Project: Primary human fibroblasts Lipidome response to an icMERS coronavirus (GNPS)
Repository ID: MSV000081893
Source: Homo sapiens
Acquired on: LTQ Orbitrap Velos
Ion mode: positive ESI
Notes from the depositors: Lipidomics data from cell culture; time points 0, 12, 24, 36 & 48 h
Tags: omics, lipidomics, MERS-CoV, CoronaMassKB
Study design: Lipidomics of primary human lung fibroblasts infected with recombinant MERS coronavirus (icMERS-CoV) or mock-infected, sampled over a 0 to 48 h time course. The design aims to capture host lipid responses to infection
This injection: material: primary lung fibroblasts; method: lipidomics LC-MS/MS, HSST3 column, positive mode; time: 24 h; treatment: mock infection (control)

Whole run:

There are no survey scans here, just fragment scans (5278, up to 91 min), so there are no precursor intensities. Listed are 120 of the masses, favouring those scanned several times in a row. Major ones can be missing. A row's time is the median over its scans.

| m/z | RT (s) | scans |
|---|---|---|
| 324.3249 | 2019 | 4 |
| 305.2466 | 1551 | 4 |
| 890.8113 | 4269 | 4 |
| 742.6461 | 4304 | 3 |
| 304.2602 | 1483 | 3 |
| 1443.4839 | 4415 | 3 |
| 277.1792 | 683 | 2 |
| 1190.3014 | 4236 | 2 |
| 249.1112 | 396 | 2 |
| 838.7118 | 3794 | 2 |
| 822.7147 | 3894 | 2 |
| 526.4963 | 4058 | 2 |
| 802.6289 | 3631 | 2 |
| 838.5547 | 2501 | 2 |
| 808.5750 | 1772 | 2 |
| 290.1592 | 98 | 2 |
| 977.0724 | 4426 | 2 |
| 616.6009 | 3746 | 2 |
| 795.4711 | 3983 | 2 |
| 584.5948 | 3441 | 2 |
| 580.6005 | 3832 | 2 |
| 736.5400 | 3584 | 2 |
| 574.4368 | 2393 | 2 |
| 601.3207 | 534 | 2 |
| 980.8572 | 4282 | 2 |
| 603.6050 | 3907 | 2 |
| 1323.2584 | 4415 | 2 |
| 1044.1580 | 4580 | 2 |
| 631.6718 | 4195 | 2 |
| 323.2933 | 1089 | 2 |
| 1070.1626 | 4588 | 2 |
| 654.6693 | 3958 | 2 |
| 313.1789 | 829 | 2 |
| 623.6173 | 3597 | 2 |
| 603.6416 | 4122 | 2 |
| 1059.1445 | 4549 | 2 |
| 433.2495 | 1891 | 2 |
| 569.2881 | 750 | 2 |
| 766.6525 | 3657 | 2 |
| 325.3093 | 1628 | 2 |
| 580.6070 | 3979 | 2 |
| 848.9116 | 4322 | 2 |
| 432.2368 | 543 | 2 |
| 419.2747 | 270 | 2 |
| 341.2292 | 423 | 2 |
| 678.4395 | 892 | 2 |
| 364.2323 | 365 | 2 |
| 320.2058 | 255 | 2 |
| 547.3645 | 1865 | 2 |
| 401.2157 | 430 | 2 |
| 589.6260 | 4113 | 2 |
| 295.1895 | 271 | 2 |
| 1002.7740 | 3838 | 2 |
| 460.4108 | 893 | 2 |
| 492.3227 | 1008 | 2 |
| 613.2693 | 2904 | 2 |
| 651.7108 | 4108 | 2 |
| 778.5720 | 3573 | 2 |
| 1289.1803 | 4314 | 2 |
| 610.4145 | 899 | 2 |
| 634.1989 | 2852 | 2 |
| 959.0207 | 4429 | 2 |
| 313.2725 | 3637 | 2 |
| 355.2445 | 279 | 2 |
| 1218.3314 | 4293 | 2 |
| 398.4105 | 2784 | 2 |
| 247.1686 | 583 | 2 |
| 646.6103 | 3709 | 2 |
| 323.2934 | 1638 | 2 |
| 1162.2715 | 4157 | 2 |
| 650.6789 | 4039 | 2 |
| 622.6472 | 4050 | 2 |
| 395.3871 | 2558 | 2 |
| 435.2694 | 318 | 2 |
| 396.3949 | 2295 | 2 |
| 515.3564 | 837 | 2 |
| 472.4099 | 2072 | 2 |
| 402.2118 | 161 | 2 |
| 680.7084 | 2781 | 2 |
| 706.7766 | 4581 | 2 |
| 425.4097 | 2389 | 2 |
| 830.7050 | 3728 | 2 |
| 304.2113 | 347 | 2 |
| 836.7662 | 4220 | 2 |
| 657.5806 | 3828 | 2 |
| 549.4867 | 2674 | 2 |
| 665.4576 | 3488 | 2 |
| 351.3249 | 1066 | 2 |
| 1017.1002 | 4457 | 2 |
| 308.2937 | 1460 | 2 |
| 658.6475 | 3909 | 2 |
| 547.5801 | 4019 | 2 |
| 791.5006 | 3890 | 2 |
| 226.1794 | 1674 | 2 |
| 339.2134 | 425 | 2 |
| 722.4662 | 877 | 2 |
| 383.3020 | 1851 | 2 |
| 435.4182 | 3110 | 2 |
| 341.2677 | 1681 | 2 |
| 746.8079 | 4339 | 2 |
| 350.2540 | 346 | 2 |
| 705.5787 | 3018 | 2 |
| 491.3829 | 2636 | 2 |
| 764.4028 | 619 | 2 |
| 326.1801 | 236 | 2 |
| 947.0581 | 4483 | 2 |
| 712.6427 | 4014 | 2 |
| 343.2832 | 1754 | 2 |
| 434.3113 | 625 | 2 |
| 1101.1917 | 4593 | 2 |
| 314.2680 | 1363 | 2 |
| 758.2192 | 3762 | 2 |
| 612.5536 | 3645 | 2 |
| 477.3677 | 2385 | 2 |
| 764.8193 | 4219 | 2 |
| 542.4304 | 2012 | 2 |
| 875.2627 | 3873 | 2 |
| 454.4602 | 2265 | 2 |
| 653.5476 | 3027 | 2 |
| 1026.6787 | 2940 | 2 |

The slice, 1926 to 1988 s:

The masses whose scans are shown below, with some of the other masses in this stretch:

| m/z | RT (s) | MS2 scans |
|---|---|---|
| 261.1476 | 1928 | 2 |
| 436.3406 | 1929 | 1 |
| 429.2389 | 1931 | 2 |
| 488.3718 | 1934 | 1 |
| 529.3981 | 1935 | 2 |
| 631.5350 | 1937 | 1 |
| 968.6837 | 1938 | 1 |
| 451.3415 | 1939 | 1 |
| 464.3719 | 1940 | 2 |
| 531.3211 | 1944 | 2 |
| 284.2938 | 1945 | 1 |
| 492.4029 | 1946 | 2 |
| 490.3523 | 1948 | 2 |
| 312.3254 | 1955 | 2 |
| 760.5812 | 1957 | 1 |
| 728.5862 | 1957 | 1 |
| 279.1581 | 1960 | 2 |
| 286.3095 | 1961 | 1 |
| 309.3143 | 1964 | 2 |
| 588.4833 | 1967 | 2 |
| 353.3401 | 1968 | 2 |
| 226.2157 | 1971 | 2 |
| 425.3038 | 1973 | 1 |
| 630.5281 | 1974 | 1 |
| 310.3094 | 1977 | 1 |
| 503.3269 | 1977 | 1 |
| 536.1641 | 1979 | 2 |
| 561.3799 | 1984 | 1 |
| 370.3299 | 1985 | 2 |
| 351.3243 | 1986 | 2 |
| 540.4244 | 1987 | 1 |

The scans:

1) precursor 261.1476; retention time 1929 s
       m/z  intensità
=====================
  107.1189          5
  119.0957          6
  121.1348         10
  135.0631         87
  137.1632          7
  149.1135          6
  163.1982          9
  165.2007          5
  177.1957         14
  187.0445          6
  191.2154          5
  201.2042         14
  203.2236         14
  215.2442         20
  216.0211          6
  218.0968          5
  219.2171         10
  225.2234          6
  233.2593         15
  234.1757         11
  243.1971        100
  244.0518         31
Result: Composition C16H21O3+; not identified further. A better scan would help confirm this. Much of the strong signal is not assigned to this ion.

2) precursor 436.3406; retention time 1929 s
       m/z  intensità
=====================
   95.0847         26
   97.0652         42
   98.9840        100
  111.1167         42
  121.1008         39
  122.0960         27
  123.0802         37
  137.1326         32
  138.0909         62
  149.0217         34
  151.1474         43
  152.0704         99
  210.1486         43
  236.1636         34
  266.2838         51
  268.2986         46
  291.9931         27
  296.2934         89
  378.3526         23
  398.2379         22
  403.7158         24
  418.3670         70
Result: Best ion formula, uncertain: C26H46NO4+.
Chance of each structure for C26H42O4 [M+NH4]+: Maxacalcitol, C=C1C(=CC=C2CCCC3(C)C2CCC3C(C)OCCC(C)(C)O)CC(O)CC1O, p=10%; other, p=90%
Annotated peaks: m/z 296.2934 C19H38NO+; m/z 268.2986 C18H38N+; m/z 266.2838 C18H36N+; m/z 236.1636 C14H22NO2+; m/z 210.1486 C12H20NO2+; m/z 152.0704 C8H10NO2+; m/z 151.1474 C11H19+; m/z 138.0909 C8H12NO+; m/z 137.1326 C10H17+; m/z 123.0802 C8H11O+; m/z 122.0960 C8H12N+; m/z 121.1008 C9H13+; m/z 111.1167 C8H15+; m/z 97.0652 C6H9O+; m/z 95.0847 C7H11+

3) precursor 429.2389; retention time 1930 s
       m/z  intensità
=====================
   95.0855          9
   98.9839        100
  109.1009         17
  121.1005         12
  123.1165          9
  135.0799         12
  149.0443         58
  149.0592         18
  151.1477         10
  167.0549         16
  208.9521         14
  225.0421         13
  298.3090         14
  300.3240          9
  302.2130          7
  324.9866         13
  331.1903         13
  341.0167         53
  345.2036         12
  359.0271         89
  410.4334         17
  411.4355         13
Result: Likely siloxane background ion.

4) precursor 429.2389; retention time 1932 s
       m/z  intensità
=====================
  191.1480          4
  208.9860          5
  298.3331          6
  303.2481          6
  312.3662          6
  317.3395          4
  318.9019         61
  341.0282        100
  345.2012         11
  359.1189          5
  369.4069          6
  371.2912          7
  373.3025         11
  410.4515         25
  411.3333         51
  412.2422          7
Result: Likely siloxane background ion. A better scan would help confirm this.

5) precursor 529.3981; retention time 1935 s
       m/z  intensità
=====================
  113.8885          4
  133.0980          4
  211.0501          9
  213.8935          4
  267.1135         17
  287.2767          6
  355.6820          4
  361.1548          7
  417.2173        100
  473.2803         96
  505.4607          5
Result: Composition C32H53N2O4+; not identified further. Another ion of the same compound would help confirm this. Much of the strong signal is not assigned to this ion.

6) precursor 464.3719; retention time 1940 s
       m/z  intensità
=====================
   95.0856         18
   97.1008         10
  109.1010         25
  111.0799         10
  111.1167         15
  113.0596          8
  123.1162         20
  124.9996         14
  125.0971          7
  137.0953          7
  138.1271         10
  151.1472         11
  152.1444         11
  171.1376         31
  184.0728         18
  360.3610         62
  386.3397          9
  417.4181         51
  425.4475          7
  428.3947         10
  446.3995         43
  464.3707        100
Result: Best ion formula, uncertain: C28H50NO4+. A better scan would help confirm this.
Annotated peaks: m/z 464.3707 C28H50NO4+ precursor; m/z 386.3397 C26H44NO+; m/z 360.3610 C25H46N+; m/z 171.1376 C10H19O2+; m/z 151.1472 C11H19+; m/z 138.1271 C9H16N+; m/z 137.0953 C9H13O+; m/z 123.1162 C9H15+; m/z 113.0596 C6H9O2+; m/z 111.1167 C8H15+; m/z 111.0799 C7H11O+; m/z 109.1010 C8H13+; m/z 97.1008 C7H13+; m/z 95.0856 C7H11+

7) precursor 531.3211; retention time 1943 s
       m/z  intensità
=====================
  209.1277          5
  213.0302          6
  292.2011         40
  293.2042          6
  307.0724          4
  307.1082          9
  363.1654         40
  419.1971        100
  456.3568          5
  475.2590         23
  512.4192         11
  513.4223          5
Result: Best ion formula, uncertain: C31H48O5P+.
Annotated peaks: m/z 475.2590 C27H40O5P+; m/z 419.1971 C23H32O5P+; m/z 307.1082 C16H20O4P+; m/z 307.0724 C15H16O5P+; m/z 213.0302 C9H10O4P+

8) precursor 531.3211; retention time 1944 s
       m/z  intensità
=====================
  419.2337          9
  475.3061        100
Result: Best ion formula, uncertain: C34H39N6+. A better scan would help confirm this.

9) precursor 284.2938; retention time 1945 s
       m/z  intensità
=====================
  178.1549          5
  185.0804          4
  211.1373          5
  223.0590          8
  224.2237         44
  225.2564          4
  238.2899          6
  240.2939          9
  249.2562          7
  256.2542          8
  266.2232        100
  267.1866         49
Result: Best ion formula, uncertain: C18H38NO+. Much of the strong signal is not assigned to this ion.

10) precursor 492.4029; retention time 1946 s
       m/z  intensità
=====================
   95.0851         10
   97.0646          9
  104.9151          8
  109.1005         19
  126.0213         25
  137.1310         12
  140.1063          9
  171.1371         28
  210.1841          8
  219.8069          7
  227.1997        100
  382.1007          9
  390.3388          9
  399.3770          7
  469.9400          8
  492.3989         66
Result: Best ion formula, uncertain: C30H54NO4+.
Annotated peaks: m/z 492.3989 C30H54NO4+ precursor; m/z 227.1997 C14H27O2+; m/z 210.1841 C13H24NO+; m/z 171.1371 C10H19O2+; m/z 140.1063 C8H14NO+; m/z 109.1005 C8H13+; m/z 97.0646 C6H9O+; m/z 95.0851 C7H11+

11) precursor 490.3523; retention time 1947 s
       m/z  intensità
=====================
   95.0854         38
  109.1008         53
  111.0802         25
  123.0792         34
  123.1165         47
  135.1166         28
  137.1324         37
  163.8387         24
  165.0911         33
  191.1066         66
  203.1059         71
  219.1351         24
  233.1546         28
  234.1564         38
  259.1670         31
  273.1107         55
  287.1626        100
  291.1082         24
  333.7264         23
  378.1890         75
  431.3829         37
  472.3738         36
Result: Best ion formula, uncertain: C29H48NO5+.
Annotated peaks: m/z 287.1626 C18H23O3+; m/z 203.1059 C13H15O2+; m/z 191.1066 C12H15O2+; m/z 165.0911 C10H13O2+; m/z 137.1324 C10H17+; m/z 135.1166 C10H15+; m/z 123.1165 C9H15+; m/z 123.0792 C8H11O+; m/z 111.0802 C7H11O+; m/z 109.1008 C8H13+; m/z 95.0854 C7H11+

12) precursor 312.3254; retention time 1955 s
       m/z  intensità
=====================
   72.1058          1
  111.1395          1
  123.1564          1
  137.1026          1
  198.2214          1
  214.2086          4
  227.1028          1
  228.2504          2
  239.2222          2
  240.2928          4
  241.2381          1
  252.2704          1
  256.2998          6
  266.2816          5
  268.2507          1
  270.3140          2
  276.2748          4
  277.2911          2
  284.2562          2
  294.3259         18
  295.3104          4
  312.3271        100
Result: Composition C20H42NO+; not identified further. A better scan would help confirm this.

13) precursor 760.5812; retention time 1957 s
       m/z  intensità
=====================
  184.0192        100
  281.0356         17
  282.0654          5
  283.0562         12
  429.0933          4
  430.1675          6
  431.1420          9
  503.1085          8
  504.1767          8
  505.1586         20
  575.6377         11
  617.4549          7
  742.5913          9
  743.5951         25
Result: Best ion formula, uncertain: C42H83NO8P+. Much of the strong signal is not assigned to this ion.

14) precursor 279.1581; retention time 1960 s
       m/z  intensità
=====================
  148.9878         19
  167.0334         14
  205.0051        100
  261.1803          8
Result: Composition C16H23O4+; not identified further. A better scan would help confirm this. Much of the strong signal is not assigned to this ion.

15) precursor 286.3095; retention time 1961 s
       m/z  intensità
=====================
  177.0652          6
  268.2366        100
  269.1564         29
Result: Best ion formula, uncertain: C18H40NO+. A better scan would help confirm this. Much of the strong signal is not assigned to this ion.

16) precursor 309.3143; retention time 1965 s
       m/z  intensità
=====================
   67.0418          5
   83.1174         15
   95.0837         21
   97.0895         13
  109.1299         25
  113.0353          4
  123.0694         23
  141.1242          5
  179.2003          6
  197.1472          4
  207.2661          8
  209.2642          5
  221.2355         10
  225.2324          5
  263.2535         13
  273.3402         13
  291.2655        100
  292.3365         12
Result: Composition C21H41O+; not identified further. A better scan would help confirm this. Much of the strong signal is not assigned to this ion.

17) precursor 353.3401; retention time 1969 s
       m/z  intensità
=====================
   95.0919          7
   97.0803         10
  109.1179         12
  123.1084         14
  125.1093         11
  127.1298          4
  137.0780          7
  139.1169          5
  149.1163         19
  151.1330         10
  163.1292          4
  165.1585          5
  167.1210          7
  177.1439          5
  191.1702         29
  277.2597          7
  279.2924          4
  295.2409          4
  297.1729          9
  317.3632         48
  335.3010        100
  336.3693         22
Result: Composition C23H45O2+; not identified further. A better scan would help confirm this. Much of the strong signal is not assigned to this ion.

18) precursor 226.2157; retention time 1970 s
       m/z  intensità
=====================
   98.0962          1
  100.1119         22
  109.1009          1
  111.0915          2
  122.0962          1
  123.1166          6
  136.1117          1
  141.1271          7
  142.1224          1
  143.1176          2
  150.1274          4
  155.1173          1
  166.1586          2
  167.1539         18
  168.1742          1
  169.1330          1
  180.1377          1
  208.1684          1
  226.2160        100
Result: Best ion formula, uncertain: C14H28NO+. The call may need more than this one scan.
Annotated peaks: m/z 226.2160 C14H28NO+ precursor; m/z 168.1742 C11H22N+; m/z 166.1586 C11H20N+; m/z 142.1224 C8H16NO+; m/z 141.1271 C9H17O+; m/z 123.1166 C9H15+; m/z 122.0962 C8H12N+; m/z 109.1009 C8H13+; m/z 100.1119 C6H14N+; m/z 98.0962 C6H12N+

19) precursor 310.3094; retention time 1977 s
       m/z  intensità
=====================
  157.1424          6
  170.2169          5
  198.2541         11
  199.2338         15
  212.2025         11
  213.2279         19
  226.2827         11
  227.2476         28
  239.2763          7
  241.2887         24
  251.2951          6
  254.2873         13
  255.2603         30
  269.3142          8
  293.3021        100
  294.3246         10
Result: Best ion formula, uncertain: C20H40NO+. Much of the strong signal is not assigned to this ion.

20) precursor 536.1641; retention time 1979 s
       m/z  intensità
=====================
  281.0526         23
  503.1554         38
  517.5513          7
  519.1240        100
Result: Likely siloxane background ion. A better scan would help confirm this.

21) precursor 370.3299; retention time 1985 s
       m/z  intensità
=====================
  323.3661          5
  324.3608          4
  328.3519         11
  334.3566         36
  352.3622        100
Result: Composition C22H44NO3+; not identified further. A better scan would help confirm this. Much of the strong signal is not assigned to this ion.

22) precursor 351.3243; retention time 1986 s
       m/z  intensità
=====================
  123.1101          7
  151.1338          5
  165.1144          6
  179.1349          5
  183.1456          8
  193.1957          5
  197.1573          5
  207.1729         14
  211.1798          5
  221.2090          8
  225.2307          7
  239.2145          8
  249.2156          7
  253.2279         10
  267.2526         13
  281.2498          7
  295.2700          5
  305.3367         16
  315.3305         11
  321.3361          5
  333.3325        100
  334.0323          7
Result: Composition C23H43O2+; not identified further. A better scan would help confirm this. Much of the strong signal is not assigned to this ion.

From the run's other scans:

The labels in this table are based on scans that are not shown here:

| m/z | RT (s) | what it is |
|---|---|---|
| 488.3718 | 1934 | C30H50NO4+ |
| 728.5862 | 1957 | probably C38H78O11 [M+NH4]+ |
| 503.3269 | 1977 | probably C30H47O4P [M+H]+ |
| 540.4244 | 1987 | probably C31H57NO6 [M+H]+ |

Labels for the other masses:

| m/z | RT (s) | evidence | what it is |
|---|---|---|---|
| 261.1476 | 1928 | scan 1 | probably C16H21O3+ (the spectrum may be mixed) |
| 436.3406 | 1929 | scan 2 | tentatively C26H46NO4+ |
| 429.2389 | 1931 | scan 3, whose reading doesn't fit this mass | unlabelled |
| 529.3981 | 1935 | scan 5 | probably C32H53N2O4+ (the spectrum may be mixed) |
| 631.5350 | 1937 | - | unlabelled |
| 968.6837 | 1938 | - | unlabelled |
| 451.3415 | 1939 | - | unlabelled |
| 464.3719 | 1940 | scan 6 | tentatively C28H50NO4+ |
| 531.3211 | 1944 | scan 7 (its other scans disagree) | tentatively C31H48O5P+ |
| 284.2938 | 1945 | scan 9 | tentatively C18H38NO+ (the spectrum may be mixed) |
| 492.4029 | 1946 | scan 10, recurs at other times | tentatively C30H54NO4+ (perhaps background, or a peak's tail) |
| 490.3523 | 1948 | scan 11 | tentatively C29H48NO5+ |
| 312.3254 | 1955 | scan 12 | probably C20H42NO+ |
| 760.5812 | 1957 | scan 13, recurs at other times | tentatively C42H83NO8P+ (the spectrum may be mixed) (perhaps background, or a peak's tail) |
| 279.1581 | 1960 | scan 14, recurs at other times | probably C16H23O4+ (the spectrum may be mixed) (perhaps background, or a peak's tail) |
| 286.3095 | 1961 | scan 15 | tentatively C18H40NO+ (the spectrum may be mixed) |
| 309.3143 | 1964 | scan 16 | probably C21H41O+ (the spectrum may be mixed) |
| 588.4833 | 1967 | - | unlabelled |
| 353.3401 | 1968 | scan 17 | probably C23H45O2+ (the spectrum may be mixed) |
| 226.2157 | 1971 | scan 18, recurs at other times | tentatively C14H28NO+ (perhaps background, or a peak's tail) |
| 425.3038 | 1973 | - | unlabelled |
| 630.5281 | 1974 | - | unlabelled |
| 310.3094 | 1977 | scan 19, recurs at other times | tentatively C20H40NO+ (the spectrum may be mixed) (perhaps background, or a peak's tail) |
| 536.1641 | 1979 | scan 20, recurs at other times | probably a siloxane background ion (perhaps background, or a peak's tail) |
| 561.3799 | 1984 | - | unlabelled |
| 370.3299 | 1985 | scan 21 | probably C22H44NO3+ (the spectrum may be mixed) |
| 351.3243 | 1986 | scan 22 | probably C23H43O2+ (the spectrum may be mixed) |